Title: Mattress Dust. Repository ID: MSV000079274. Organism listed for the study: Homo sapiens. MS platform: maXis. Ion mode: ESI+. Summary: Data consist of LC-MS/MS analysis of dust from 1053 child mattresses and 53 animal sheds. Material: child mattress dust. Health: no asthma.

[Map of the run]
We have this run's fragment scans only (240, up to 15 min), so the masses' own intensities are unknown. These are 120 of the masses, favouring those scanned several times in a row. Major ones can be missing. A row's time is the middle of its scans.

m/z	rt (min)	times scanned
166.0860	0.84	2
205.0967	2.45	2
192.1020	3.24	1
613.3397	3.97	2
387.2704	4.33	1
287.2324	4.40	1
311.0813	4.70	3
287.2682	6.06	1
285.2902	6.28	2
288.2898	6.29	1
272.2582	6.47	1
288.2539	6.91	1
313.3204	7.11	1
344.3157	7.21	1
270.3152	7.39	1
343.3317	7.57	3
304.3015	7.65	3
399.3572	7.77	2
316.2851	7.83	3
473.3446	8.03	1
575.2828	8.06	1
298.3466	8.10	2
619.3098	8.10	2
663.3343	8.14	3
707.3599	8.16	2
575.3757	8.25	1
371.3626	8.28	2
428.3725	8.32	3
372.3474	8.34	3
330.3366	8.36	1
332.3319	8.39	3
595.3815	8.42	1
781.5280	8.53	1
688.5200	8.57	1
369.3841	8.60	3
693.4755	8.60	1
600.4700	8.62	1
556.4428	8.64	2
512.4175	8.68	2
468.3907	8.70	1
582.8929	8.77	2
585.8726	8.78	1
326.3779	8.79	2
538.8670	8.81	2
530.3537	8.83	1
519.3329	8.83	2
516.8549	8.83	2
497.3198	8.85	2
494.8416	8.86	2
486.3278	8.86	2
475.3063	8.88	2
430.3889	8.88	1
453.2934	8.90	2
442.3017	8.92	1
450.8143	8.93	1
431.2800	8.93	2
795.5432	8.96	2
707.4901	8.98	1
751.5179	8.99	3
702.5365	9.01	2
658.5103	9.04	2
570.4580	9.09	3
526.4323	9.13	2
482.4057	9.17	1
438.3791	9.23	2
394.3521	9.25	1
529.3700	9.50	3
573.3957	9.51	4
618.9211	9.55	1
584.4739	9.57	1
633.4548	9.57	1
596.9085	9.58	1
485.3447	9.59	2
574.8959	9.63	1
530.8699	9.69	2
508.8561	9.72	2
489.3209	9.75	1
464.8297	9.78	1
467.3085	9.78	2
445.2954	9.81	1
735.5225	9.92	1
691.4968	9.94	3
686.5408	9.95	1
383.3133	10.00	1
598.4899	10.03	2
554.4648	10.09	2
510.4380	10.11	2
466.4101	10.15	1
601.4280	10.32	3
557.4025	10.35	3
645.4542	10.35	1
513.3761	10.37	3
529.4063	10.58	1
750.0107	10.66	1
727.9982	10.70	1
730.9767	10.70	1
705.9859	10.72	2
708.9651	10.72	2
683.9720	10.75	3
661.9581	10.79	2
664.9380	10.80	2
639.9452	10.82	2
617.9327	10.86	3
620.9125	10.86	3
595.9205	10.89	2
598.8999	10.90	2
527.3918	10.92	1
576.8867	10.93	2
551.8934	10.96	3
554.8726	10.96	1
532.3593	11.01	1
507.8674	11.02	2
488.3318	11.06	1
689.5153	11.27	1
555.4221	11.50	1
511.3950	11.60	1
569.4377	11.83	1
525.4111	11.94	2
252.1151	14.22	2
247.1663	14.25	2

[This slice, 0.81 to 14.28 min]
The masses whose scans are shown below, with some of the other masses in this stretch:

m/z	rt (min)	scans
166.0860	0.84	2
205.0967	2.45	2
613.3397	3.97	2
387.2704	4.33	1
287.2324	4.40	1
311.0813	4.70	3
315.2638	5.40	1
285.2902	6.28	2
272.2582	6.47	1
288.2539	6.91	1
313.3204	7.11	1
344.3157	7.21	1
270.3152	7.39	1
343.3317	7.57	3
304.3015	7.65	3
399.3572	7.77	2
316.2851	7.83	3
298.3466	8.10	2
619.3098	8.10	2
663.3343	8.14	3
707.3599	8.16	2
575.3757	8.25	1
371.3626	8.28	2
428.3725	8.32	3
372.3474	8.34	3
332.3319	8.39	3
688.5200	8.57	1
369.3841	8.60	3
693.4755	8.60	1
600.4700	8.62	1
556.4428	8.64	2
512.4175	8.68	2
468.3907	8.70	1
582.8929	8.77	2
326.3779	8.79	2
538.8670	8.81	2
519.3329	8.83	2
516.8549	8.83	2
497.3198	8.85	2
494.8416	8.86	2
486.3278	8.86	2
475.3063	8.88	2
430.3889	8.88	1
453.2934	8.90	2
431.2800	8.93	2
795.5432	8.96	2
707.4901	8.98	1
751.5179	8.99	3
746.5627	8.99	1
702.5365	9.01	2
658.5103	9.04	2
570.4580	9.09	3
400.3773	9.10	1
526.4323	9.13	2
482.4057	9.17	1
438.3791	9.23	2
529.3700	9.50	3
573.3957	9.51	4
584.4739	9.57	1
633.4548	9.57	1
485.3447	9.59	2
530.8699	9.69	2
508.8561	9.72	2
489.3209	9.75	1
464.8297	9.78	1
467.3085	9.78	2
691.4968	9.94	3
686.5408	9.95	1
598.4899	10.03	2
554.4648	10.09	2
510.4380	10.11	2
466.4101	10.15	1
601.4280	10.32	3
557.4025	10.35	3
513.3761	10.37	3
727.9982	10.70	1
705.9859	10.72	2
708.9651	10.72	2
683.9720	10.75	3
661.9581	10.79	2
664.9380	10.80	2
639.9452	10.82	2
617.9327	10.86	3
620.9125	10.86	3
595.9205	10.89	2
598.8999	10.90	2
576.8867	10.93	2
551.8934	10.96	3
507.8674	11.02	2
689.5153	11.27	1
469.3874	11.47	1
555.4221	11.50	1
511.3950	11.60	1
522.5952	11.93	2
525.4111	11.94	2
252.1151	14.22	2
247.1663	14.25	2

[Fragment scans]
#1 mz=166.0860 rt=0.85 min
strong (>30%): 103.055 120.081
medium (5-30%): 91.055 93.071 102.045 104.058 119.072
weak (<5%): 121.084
[M+H]+ of C9H11NO2; best candidate, uncertain: Phenylalanine, NC(Cc1ccccc1)C(=O)O. Confidence 0.67.
Peak assignments: m/z 91.055 C7H7+ (C2H5NO2 lost); m/z 93.071 C7H9+ (C2H3NO2 lost); m/z 103.055 C8H7+ (CH5NO2 lost); m/z 120.081 C8H10N+ (CH2O2 lost)
Chance of each structure for C9H11NO2 [M+H]+: Phenylalanine, NC(Cc1ccccc1)C(=O)O 67%; something else 33%

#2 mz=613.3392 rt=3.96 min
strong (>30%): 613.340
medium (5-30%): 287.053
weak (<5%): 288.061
[M+Na]+ of C26H54O14; best candidate, uncertain: HO-PEG13-OH, OCCOCCOCCOCCOCCOCCOCCOCCOCCOCCOCCOCCOCCO. This ion alone may not settle the call. Confidence 0.69.

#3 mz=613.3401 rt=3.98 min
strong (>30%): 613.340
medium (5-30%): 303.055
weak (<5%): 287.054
[M+Na]+ of C26H54O14; best candidate, uncertain: HO-PEG13-OH, OCCOCCOCCOCCOCCOCCOCCOCCOCCOCCOCCOCCOCCO. Confidence 0.68. Likely class: Organooxygen compounds. This ion alone may not settle the call.
Peak assignments: m/z 303.055 C8H15O12+; m/z 613.340 C26H54NaO14+ precursor

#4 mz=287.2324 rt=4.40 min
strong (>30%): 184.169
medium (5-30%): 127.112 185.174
[M+H]+ of C15H30N2O3, probably carboxymethyl-dimethyl-[3-(octanoylamino)propyl]azanium, CCCCCCCC(=O)NCCC[N+](C)(C)CC(=O)[O-]. Confidence 0.82.
Peak assignments: m/z 127.112 C8H15O+ from *C(=O)CCCCCCC; m/z 184.169 C11H22NO+ from *CCCNC(=O)CCCCCCC
Chance of each structure for C15H30N2O3 [M+H]+: carboxymethyl-dimethyl-[3-(octanoylamino)propyl]azanium, CCCCCCCC(=O)NCCC[N+](C)(C)CC(=O)[O-] 82%; something else 18%

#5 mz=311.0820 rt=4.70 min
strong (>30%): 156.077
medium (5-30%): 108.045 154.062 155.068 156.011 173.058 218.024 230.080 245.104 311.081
[M+H]+ of C12H14N4O4S, probably Sulfadimethoxine, COc1cc(NS(=O)(=O)c2ccc(N)cc2)nc(OC)n1. Confidence 0.78. Likely class: Benzene and substituted derivatives.
Peak assignments: m/z 108.045 C6H6NO+; m/z 154.062 C6H8N3O2+ from *Nc1cc(OC)nc(OC)n1; m/z 156.011 C6H6NO2S+ from *S(=O)(=O)c1ccc(N)cc1; m/z 156.077 C6H10N3O2+ from *Nc1cc(OC)nc(OC)n1; m/z 218.024 C6H8N3O4S+ from *S(=O)(=O)Nc1cc(OC)nc(OC)n1; m/z 245.104 C12H13N4O2+ (H2O2S lost); m/z 311.081 C12H15N4O4S+ precursor
Chance of each structure for C12H14N4O4S [M+H]+: Sulfadimethoxine, COc1cc(NS(=O)(=O)c2ccc(N)cc2)nc(OC)n1 78%; sulphamoprine, COc1cc(OC)nc(NS(=O)(=O)c2ccc(N)cc2)n1 9%; Sulfadoxine, COc1ncnc(NS(=O)(=O)c2ccc(N)cc2)c1OC 5%; something else 8%

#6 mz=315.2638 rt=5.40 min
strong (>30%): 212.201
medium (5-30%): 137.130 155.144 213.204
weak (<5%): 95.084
[M+H]+ of C17H34N2O3; best candidate, uncertain: 2-[3-(decanoylamino)propyl-dimethylazaniumyl]acetate, CCCCCCCCCC(=O)NCCC[N+](C)(C)CC(=O)[O-]. Confidence 0.54.
Peak assignments: m/z 95.084 C7H11+; m/z 155.144 C10H19O+; m/z 212.201 C13H26NO+
Chance of each structure for C17H34N2O3 [M+H]+: 2-[3-(decanoylamino)propyl-dimethylazaniumyl]acetate, CCCCCCCCCC(=O)NCCC[N+](C)(C)CC(=O)[O-] 54%; something else 46%

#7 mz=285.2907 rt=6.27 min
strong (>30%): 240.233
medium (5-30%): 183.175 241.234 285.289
[M+H]+ of C17H36N2O; probably N-[3-(Dimethylamino)propyl]dodecanamide, CCCCCCCCCCCC(=O)NCCCN(C)C or a near isomer. Confidence 0.90. Likely class: Fatty Acyls.
Peak assignments: m/z 183.175 C12H23O+; m/z 240.233 C15H30NO+ (C2H7N lost); m/z 285.289 C17H37N2O+ precursor

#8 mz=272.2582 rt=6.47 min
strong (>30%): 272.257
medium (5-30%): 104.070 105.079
The ion is C16H34NO2+. Confidence 1.00.
Peak assignments: m/z 104.070 C4H10NO2+; m/z 272.257 C16H34NO2+ precursor

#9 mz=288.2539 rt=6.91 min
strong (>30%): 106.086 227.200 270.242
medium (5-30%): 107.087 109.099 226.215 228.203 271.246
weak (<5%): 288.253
[M+H]+ of C16H33NO3; a weak lead is Lauryl diethanolamide, CCCCCCCCCCCC(=O)N(CCO)CCO or something close to it. Confidence 0.68. Likely class: Fatty Acyls.
Peak assignments: m/z 106.086 C4H12NO2+; m/z 226.215 C14H28NO+ (C2H6O2 lost); m/z 227.200 C14H27O2+ (C2H7NO lost); m/z 270.242 C16H32NO2+ (H2O lost); m/z 288.253 C16H34NO3+ precursor

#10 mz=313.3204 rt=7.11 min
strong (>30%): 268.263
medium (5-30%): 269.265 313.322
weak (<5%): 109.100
[M+H]+ of C19H40N2O; probably N-[3-(dimethylamino)propyl]tetradecanamide, CCCCCCCCCCCCCC(=O)NCCCN(C)C or a near isomer. Confidence 0.81. Likely class: Fatty Acyls.
Peak assignments: m/z 109.100 C8H13+; m/z 268.263 C17H34NO+ (C2H7N lost); m/z 313.322 C19H41N2O+ precursor

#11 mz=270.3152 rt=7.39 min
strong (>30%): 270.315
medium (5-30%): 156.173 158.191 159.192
[M]+ of C18H40N, probably Dimethyldioctylammonium, CCCCCCCC[N+](C)(C)CCCCCCCC. Confidence 0.83. Likely class: Organonitrogen compounds.
Peak assignments: m/z 156.173 C10H22N+; m/z 158.191 C10H24N+; m/z 270.315 C18H40N+ precursor
Chance of each structure for C18H40N [M]+: Dimethyldioctylammonium, CCCCCCCC[N+](C)(C)CCCCCCCC 83%; something else 17%

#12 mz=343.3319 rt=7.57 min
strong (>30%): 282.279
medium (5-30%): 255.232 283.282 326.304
Likely formula C20H42N2O2 ([M+H]+, ion C20H43N2O2+). Confidence 0.99.
Peak assignments: m/z 255.232 C16H31O2+ (C4H12N2 lost); m/z 282.279 C18H36NO+ (C2H7NO lost); m/z 326.304 C20H40NO2+ (NH3 lost)

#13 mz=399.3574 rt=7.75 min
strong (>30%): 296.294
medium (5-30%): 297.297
[M+H]+ of C23H46N2O3; probably pendecamaine, CCCCCCCCCCCCCCCC(=O)NCCC[N+](C)(C)CC(=O)[O-] or a near isomer. Confidence 0.80. Likely class: Carboxylic acids and derivatives.
Peak assignments: m/z 296.294 C19H38NO+

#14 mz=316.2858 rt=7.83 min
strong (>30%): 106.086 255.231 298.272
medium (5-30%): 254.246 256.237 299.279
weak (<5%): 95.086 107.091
[M+H]+ of C18H37NO3; probably N,N-bis(2-hydroxyethyl)tetradecanamide, CCCCCCCCCCCCCC(=O)N(CCO)CCO or a near isomer. Confidence 0.74. Likely class: Fatty Acyls.
Peak assignments: m/z 95.086 C7H11+; m/z 106.086 C4H12NO2+; m/z 254.246 C16H32NO+ (C2H6O2 lost); m/z 255.231 C16H31O2+ (C2H7NO lost); m/z 298.272 C18H36NO2+ (H2O lost)

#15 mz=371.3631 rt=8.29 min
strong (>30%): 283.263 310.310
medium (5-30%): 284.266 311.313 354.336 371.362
Likely formula C22H46N2O2 ([M+H]+, ion C22H47N2O2+). Confidence 0.99.
Peak assignments: m/z 283.263 C18H35O2+ (C4H12N2 lost); m/z 310.310 C20H40NO+ (C2H7NO lost); m/z 354.336 C22H44NO2+ (NH3 lost); m/z 371.362 C22H47N2O2+ precursor

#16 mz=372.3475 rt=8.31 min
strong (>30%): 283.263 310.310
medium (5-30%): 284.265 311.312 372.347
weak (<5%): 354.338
Likely formula C22H45NO3 ([M+H]+, ion C22H46NO3+). Confidence 0.82.
Peak assignments: m/z 283.263 C18H35O2+ (C4H11NO lost); m/z 310.310 C20H40NO+ (C2H6O2 lost); m/z 354.338 C22H44NO2+ (H2O lost); m/z 372.347 C22H46NO3+ precursor
Chance of each structure for C22H46NO3 [M]+: 2-hexadecanoyloxyethyl-(2-hydroxyethyl)-dimethylazanium, CCCCCCCCCCCCCCCC(=O)OCC[N+](C)(C)CCO 11%; something else 89%

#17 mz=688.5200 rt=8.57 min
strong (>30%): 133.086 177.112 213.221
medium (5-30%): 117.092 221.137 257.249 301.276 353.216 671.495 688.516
[M+NH4]+ of C34H70O12; a weak lead is CCCCCCCCCCCCOCCOCCOCCOCCOCCOCCOCCOCCOCCOCCOCCO or something close to it. Confidence 0.61. Likely class: Organooxygen compounds.
Peak assignments: m/z 117.092 C6H13O2+; m/z 213.221 C14H29O+; m/z 257.249 C16H33O2+; m/z 353.216 C16H33O8+; m/z 671.495 C34H71O12+ (NH3 lost); m/z 688.516 C34H74NO12+ precursor

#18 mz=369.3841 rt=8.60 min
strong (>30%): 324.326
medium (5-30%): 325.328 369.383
[M+H]+ of C23H48N2O; probably Stearamidopropyl dimethylamine, CCCCCCCCCCCCCCCCCC(=O)NCCCN(C)C or a near isomer. Confidence 0.80. Likely class: Fatty Acyls.
Peak assignments: m/z 324.326 C21H42NO+ (C2H7N lost); m/z 369.383 C23H49N2O+ precursor

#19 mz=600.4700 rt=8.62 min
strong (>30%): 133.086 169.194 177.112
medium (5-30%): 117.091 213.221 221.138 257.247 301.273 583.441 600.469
[M+NH4]+ of C30H62O10; a weak lead is Polidocanol, CCCCCCCCCCCCOCCOCCOCCOCCOCCOCCOCCOCCOCCO or something close to it. Confidence 0.58. Likely class: Organooxygen compounds.
Peak assignments: m/z 117.091 C6H13O2+; m/z 169.194 C12H25+; m/z 213.221 C14H29O+; m/z 257.247 C16H33O2+; m/z 301.273 C18H37O3+; m/z 583.441 C30H63O10+ (NH3 lost); m/z 600.469 C30H66NO10+ precursor

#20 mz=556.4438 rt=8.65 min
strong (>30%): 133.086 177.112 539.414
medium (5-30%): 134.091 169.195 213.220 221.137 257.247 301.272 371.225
[M+NH4]+ of C28H58O9; a weak lead is Octaethylene glycol monododecyl ether, CCCCCCCCCCCCOCCOCCOCCOCCOCCOCCOCCOCCO or something close to it. Confidence 0.60. Likely class: Organooxygen compounds.
Peak assignments: m/z 169.195 C12H25+; m/z 213.220 C14H29O+; m/z 257.247 C16H33O2+; m/z 301.272 C18H37O3+; m/z 371.225 C16H35O9+; m/z 539.414 C28H59O9+ (NH3 lost)

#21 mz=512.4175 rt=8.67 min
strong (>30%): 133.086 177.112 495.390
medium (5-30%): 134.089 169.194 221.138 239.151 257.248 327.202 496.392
[M+NH4]+ of C26H54O8; a weak lead is Dodecylheptaglycol, CCCCCCCCCCCCOCCOCCOCCOCCOCCOCCOCCO or something close to it. Confidence 0.64. Likely class: Organooxygen compounds.
Peak assignments: m/z 169.194 C12H25+; m/z 257.248 C16H33O2+; m/z 327.202 C14H31O8+; m/z 495.390 C26H55O8+ (NH3 lost)

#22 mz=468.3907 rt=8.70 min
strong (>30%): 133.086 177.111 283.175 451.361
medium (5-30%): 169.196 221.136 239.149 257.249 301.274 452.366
[M+NH4]+ of C24H50O7; a weak lead is Hexaethylene glycol monododecyl ether, CCCCCCCCCCCCOCCOCCOCCOCCOCCOCCO or something close to it. Confidence 0.53. Likely class: Organooxygen compounds.
Peak assignments: m/z 169.196 C12H25+; m/z 239.149 C10H23O6+; m/z 257.249 C16H33O2+; m/z 283.175 C12H27O7+; m/z 451.361 C24H51O7+ (NH3 lost)

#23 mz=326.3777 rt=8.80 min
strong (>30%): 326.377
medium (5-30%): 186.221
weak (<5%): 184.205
[M]+ of C22H48N; a weak lead is Didecyl-dimethylammonium, CCCCCCCCCC[N+](C)(C)CCCCCCCCCC or something close to it. Confidence 0.63. Likely class: Organonitrogen compounds. This scan alone may not settle the call.
Peak assignments: m/z 184.205 C12H26N+; m/z 186.221 C12H28N+; m/z 326.377 C22H48N+ precursor

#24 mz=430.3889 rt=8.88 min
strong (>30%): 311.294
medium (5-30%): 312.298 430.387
[M]+ of C25H52NO4; a weak lead is bis(2-hydroxyethyl)-methyl-(2-octadecanoyloxyethyl)azanium, CCCCCCCCCCCCCCCCCC(=O)OCC[N+](C)(CCO)CCO or something close to it. Confidence 0.62.
Peak assignments: m/z 311.294 C20H39O2+; m/z 430.387 C25H52NO4+ precursor

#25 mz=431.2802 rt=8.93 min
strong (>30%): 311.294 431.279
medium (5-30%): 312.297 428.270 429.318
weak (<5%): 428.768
Ion formula probably C26H39O5+. This scan alone may not settle the call.

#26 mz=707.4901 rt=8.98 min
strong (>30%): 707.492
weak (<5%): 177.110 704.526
Ion formula probably C35H72NaO12+. This ion alone may not settle the call.

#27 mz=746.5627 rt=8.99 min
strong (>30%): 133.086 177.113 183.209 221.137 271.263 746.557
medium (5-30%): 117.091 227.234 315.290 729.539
Ion formula probably C37H80NO13+. Confidence 0.53.
Peak assignments: m/z 117.091 C6H13O2+; m/z 183.209 C13H27+; m/z 227.234 C15H31O+; m/z 271.263 C17H35O2+; m/z 315.290 C19H39O3+; m/z 729.539 C37H77O13+ (NH3 lost); m/z 746.557 C37H80NO13+ precursor
Chance of each structure for C37H76O13 [M+NH4]+: CCCCCCCCCCCCCOCCOCCOCCOCCOCCOCCOCCOCCOCCOCCOCCOCCO 28%; CC(C)CCCCCCCCCCOCCOCCOCCOCCOCCOCCOCCOCCOCCOCCOCCOCCO 4%; CCCCCCC(CCCCC)COCCOCCOCCOCCOCCOCCOCCOCCOCCOCCOCCOCCO 3%; something else 65%

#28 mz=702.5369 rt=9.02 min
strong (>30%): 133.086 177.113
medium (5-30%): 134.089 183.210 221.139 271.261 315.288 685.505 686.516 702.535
[M+NH4]+ of C35H72O12; a weak lead is CCCCCCCCCCCCCOCCOCCOCCOCCOCCOCCOCCOCCOCCOCCOCCO or something close to it. Confidence 0.51. Likely class: Organooxygen compounds.
Peak assignments: m/z 183.210 C13H27+; m/z 271.261 C17H35O2+; m/z 315.288 C19H39O3+; m/z 685.505 C35H73O12+ (NH3 lost); m/z 702.535 C35H76NO12+ precursor
Chance of each structure for C35H72O12 [M+NH4]+: CCCCCCCCCCCCCOCCOCCOCCOCCOCCOCCOCCOCCOCCOCCOCCO 41%; CC(C)CCCCCCCCCCOCCOCCOCCOCCOCCOCCOCCOCCOCCOCCOCCO 7%; something else 52%

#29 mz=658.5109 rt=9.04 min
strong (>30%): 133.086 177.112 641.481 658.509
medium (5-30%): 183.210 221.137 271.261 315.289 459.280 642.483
[M+NH4]+ of C33H68O11; a weak lead is C13-Alcohol-10-ethoxylate, CCCCCCCCCCCCCOCCOCCOCCOCCOCCOCCOCCOCCOCCOCCO or something close to it. Confidence 0.52. Likely class: Organooxygen compounds.
Peak assignments: m/z 183.210 C13H27+; m/z 271.261 C17H35O2+; m/z 315.289 C19H39O3+; m/z 459.280 C20H43O11+; m/z 641.481 C33H69O11+ (NH3 lost); m/z 658.509 C33H72NO11+ precursor
Chance of each structure for C33H68O11 [M+NH4]+: C13-Alcohol-10-ethoxylate, CCCCCCCCCCCCCOCCOCCOCCOCCOCCOCCOCCOCCOCCOCCO 41%; CC(C)CCCCCCCCCCOCCOCCOCCOCCOCCOCCOCCOCCOCCOCCO 4%; something else 55%

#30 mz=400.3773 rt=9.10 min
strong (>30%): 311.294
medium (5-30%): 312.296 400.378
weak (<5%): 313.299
[M]+ of C24H50NO3; a weak lead is 2-hydroxyethyl-dimethyl-(2-octadecanoyloxyethyl)azanium, CCCCCCCCCCCCCCCCCC(=O)OCC[N+](C)(C)CCO or something close to it. Confidence 0.59.
Peak assignments: m/z 311.294 C20H39O2+ (C4H11NO lost); m/z 400.378 C24H50NO3+ precursor

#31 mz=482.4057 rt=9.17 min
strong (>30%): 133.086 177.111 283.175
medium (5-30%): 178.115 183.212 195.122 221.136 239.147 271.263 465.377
Likely formula C25H52O7 ([M+NH4]+, ion C25H56NO7+). Confidence 0.86.
Peak assignments: m/z 183.212 C13H27+; m/z 195.122 C8H19O5+; m/z 239.147 C10H23O6+; m/z 283.175 C12H27O7+; m/z 465.377 C25H53O7+ (NH3 lost)
Chance of each structure for C25H52O7 [M+NH4]+: CCCCCCCCCCCCCOCCOCCOCCOCCOCCOCCO 24%; CCCCCCCCCCCC(C)OCCOCCOCCOCCOCCOCCO (in silico) 8%; something else 68%

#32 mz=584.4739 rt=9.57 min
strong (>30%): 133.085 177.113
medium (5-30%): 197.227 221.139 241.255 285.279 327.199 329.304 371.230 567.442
[M+NH4]+ of C30H62O9; a weak lead is CCCCCCCCCCCCCCOCCOCCOCCOCCOCCOCCOCCOCCO or something close to it. Confidence 0.52. Likely class: Organooxygen compounds.
Peak assignments: m/z 197.227 C14H29+; m/z 285.279 C18H37O2+; m/z 327.199 C14H31O8+; m/z 371.230 C16H35O9+; m/z 567.442 C30H63O9+ (NH3 lost)

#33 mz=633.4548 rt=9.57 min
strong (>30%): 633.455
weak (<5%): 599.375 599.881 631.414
The ion is C32H66NaO10+. This ion alone may not settle the call.

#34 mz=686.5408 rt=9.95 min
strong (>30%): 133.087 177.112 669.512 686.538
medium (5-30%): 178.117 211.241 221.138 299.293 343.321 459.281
Likely formula C35H72O11 ([M+NH4]+, ion C35H76NO11+). Confidence 0.82.
Peak assignments: m/z 211.241 C15H31+; m/z 299.293 C19H39O2+; m/z 343.321 C21H43O3+; m/z 459.281 C20H43O11+; m/z 669.512 C35H73O11+ (NH3 lost); m/z 686.538 C35H76NO11+ precursor
Chance of each structure for C35H72O11 [M+NH4]+: CCCCCCCCCCCCCCCOCCOCCOCCOCCOCCOCCOCCOCCOCCOCCO 45%; something else 55%

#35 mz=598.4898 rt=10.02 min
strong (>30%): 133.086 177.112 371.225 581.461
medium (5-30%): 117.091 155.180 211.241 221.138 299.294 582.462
[M+NH4]+ of C31H64O9; a weak lead is CCCCCCCCCCCCCCCOCCOCCOCCOCCOCCOCCOCCOCCO or something close to it. Confidence 0.51. Likely class: Organooxygen compounds.
Peak assignments: m/z 117.091 C6H13O2+; m/z 155.180 C11H23+; m/z 211.241 C15H31+; m/z 299.294 C19H39O2+; m/z 371.225 C16H35O9+; m/z 581.461 C31H65O9+ (NH3 lost)
Chance of each structure for C31H64O9 [M+NH4]+: CCCCCCCCCCCCCCCOCCOCCOCCOCCOCCOCCOCCOCCO 41%; something else 59%

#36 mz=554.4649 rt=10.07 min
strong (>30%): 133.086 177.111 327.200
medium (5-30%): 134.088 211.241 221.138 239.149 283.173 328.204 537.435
[M+NH4]+ of C29H60O8; a weak lead is CCCCCCCCCCCCCCCOCCOCCOCCOCCOCCOCCOCCO or something close to it. Confidence 0.55. Likely class: Organooxygen compounds.
Peak assignments: m/z 211.241 C15H31+; m/z 239.149 C10H23O6+; m/z 283.173 C12H27O7+; m/z 327.200 C14H31O8+; m/z 537.435 C29H61O8+ (NH3 lost)

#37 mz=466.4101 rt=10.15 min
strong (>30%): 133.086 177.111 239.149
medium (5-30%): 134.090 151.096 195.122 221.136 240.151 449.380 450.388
[M+NH4]+ of C25H52O6; a weak lead is CCCCCCCCCCCCCCCOCCOCCOCCOCCOCCO or something close to it. Confidence 0.54. Likely class: Organooxygen compounds.
Peak assignments: m/z 151.096 C6H15O4+; m/z 195.122 C8H19O5+; m/z 239.149 C10H23O6+; m/z 449.380 C25H53O6+ (NH3 lost)

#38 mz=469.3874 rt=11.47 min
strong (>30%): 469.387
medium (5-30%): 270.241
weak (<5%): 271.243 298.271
Ion formula probably C26H54NaO5+. This ion alone may not settle the call.

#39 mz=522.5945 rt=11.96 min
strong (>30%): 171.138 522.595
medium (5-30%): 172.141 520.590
Ion formula probably C36H76N+.

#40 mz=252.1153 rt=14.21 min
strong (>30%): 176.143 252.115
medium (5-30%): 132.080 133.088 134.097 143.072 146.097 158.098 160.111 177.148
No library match. Ranked ion formulas (unconfirmed): C14H19ClNO+, score 0.35; C12H18N3OS+, score 0.25.

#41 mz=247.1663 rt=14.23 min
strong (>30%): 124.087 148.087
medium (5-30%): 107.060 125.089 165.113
Ion formula probably C12H19N6+. Confidence 0.74.
Peak assignments: m/z 107.060 C6H7N2+; m/z 124.087 C6H10N3+; m/z 148.087 C8H10N3+ (C4H9N3 lost); m/z 165.113 C8H13N4+ (C4H6N2 lost)

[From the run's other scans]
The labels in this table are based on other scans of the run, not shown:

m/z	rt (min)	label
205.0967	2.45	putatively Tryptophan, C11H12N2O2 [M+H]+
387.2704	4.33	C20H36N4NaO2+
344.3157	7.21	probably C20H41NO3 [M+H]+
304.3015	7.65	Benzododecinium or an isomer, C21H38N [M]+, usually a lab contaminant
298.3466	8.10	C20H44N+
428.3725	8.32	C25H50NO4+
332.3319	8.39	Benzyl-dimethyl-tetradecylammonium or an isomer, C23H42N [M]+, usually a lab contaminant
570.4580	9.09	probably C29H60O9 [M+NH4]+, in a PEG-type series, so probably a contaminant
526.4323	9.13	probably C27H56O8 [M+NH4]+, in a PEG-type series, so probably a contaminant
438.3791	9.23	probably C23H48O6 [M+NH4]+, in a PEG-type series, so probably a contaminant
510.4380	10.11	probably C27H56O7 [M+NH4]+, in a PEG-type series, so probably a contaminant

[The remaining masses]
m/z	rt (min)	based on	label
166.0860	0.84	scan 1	tentatively Phenylalanine, C9H11NO2 [M+H]+
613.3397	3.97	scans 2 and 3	tentatively HO-PEG13-OH, C26H54O14 [M+Na]+, usually a lab contaminant
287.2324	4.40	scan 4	likely carboxymethyl-dimethyl-[3-(octanoylamino)propyl]azanium, C15H30N2O3 [M+H]+, usually a lab contaminant
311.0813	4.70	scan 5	likely Sulfadimethoxine, C12H14N4O4S [M+H]+, often an added standard
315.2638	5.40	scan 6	tentatively 2-[3-(decanoylamino)propyl-dimethylazaniumyl]acetate, C17H34N2O3 [M+H]+, usually a lab contaminant
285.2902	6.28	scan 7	likely N-[3-(Dimethylamino)propyl]dodecanamide or an isomer, C17H36N2O [M+H]+, usually a lab contaminant
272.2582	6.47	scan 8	C16H34NO2+
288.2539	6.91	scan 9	tentatively Lauryl diethanolamide or an isomer, C16H33NO3 [M+H]+, usually a lab contaminant
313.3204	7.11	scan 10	likely N-[3-(dimethylamino)propyl]tetradecanamide or an isomer, C19H40N2O [M+H]+, usually a lab contaminant
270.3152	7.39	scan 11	likely Dimethyldioctylammonium, C18H40N [M]+, usually a lab contaminant
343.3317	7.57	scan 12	probably C20H42N2O2 [M+H]+
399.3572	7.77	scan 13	likely pendecamaine or an isomer, C23H46N2O3 [M+H]+, usually a lab contaminant
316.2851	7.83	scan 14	likely N,N-bis(2-hydroxyethyl)tetradecanamide or an isomer, C18H37NO3 [M+H]+, usually a lab contaminant
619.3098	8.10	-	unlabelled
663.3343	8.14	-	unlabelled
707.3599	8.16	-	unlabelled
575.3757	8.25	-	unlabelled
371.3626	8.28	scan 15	probably C22H46N2O2 [M+H]+
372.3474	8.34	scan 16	probably C22H45NO3 [M+H]+
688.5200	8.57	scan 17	tentatively CCCCCCCCCCCCOCCOCCOCCOCCOCCOCCOCCOCCOCCOCCOCCO or an isomer, C34H70O12 [M+NH4]+, usually a lab contaminant
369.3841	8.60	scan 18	likely Stearamidopropyl dimethylamine or an isomer, C23H48N2O [M+H]+, usually a lab contaminant
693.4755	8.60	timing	probably [M+Na]+ of the molecule that gives 688.5200 (C34H70O12), usually a lab contaminant
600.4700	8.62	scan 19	tentatively Polidocanol or an isomer, C30H62O10 [M+NH4]+, usually a lab contaminant
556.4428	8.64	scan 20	tentatively Octaethylene glycol monododecyl ether or an isomer, C28H58O9 [M+NH4]+, usually a lab contaminant
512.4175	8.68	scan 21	tentatively Dodecylheptaglycol or an isomer, C26H54O8 [M+NH4]+, usually a lab contaminant
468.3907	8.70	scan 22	tentatively Hexaethylene glycol monododecyl ether or an isomer, C24H50O7 [M+NH4]+, usually a lab contaminant
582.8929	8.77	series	likely a PEG-type polymer or detergent, in a series with steps of C2H4O
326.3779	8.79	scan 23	tentatively Didecyl-dimethylammonium or an isomer, C22H48N [M]+, usually a lab contaminant
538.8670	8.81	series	likely a PEG-type polymer or detergent, in a series with steps of C2H4O
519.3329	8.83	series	likely a PEG-type polymer or detergent, in a series with steps of C2H4O
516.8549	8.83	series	likely a PEG-type polymer or detergent, in a series with steps of C2H4O
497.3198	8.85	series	likely a PEG-type polymer or detergent, in a series with steps of C2H4O
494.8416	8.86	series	likely a PEG-type polymer or detergent, in a series with steps of C2H4O
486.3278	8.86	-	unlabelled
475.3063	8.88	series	likely a PEG-type polymer or detergent, in a series with steps of C2H4O
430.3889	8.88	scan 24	tentatively bis(2-hydroxyethyl)-methyl-(2-octadecanoyloxyethyl)azanium or an isomer, C25H52NO4 [M]+, usually a lab contaminant
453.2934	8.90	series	likely a PEG-type polymer or detergent, in a series with steps of C2H4O
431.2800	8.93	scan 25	tentatively C26H39O5+, in a PEG-type series, so probably a contaminant
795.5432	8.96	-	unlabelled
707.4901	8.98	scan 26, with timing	probably [M+Na]+ of the molecule that gives 702.5365 (C35H72O12), usually a lab contaminant
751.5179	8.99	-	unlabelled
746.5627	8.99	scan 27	tentatively C37H80NO13+
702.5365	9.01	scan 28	tentatively CCCCCCCCCCCCCOCCOCCOCCOCCOCCOCCOCCOCCOCCOCCOCCO or an isomer, C35H72O12 [M+NH4]+, usually a lab contaminant
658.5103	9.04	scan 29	tentatively C13-Alcohol-10-ethoxylate or an isomer, C33H68O11 [M+NH4]+, usually a lab contaminant
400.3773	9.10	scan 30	tentatively 2-hydroxyethyl-dimethyl-(2-octadecanoyloxyethyl)azanium or an isomer, C24H50NO3 [M]+, usually a lab contaminant
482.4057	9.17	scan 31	probably C25H52O7 [M+NH4]+, in a PEG-type series, so probably a contaminant
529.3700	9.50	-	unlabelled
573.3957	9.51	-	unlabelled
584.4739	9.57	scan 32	tentatively CCCCCCCCCCCCCCOCCOCCOCCOCCOCCOCCOCCOCCO or an isomer, C30H62O9 [M+NH4]+, usually a lab contaminant
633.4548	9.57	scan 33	probably C32H66NaO10+
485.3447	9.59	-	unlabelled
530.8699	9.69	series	likely a PEG-type polymer or detergent, in a series with steps of C2H4O
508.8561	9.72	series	likely a PEG-type polymer or detergent, in a series with steps of C2H4O
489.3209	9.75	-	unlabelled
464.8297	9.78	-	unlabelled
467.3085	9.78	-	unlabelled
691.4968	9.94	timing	probably [M+Na]+ of the molecule that gives 686.5408 (C35H72O11), in a PEG-type series, so probably a contaminant
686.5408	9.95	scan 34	probably C35H72O11 [M+NH4]+, in a PEG-type series, so probably a contaminant
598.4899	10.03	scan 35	tentatively CCCCCCCCCCCCCCCOCCOCCOCCOCCOCCOCCOCCOCCO or an isomer, C31H64O9 [M+NH4]+, usually a lab contaminant
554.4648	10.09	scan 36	tentatively CCCCCCCCCCCCCCCOCCOCCOCCOCCOCCOCCOCCO or an isomer, C29H60O8 [M+NH4]+, usually a lab contaminant
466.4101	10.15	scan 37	tentatively CCCCCCCCCCCCCCCOCCOCCOCCOCCOCCO or an isomer, C25H52O6 [M+NH4]+, usually a lab contaminant
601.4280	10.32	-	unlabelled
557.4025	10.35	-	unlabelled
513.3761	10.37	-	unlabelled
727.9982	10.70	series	likely a PEG-type polymer or detergent, in a series with steps of C2H4O
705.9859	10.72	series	likely a PEG-type polymer or detergent, in a series with steps of C2H4O
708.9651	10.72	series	likely a PEG-type polymer or detergent, in a series with steps of C2H4O
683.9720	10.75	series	likely a PEG-type polymer or detergent, in a series with steps of C2H4O
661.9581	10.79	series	likely a PEG-type polymer or detergent, in a series with steps of C2H4O
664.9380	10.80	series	likely a PEG-type polymer or detergent, in a series with steps of C2H4O
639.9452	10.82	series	likely a PEG-type polymer or detergent, in a series with steps of C2H4O
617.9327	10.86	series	likely a PEG-type polymer or detergent, in a series with steps of C2H4O
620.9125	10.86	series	likely a PEG-type polymer or detergent, in a series with steps of C2H4O
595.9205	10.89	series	likely a PEG-type polymer or detergent, in a series with steps of C2H4O
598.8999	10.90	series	likely a PEG-type polymer or detergent, in a series with steps of C2H4O
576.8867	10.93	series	likely a PEG-type polymer or detergent, in a series with steps of C2H4O
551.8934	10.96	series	likely a PEG-type polymer or detergent, in a series with steps of C2H4O
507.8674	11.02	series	likely a PEG-type polymer or detergent, in a series with steps of C2H4O
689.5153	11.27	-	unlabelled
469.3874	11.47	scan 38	tentatively C26H54NaO5+
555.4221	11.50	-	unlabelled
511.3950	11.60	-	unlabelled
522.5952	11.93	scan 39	tentatively C36H76N+
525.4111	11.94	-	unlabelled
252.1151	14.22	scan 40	unlabelled
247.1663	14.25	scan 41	tentatively C12H19N6+

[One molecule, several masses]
- At 8.57 min, 2 masses probably come from one molecule, tentatively CCCCCCCCCCCCOCCOCCOCCOCCOCCOCCOCCOCCOCCOCCOCCO or an isomer (C34H70O12), usually a lab contaminant: 688.5200 [M+NH4]+ and 693.4755 [M+Na]+.
- At 9.01 min, 2 masses probably come from one molecule, tentatively CCCCCCCCCCCCCOCCOCCOCCOCCOCCOCCOCCOCCOCCOCCOCCO or an isomer (C35H72O12), usually a lab contaminant: 702.5365 [M+NH4]+ and 707.4901 [M+Na]+.
- At 9.95 min, 2 masses probably come from one molecule, C35H72O11, in a PEG-type series, so probably a contaminant: 686.5408 [M+NH4]+ and 691.4968 [M+Na]+.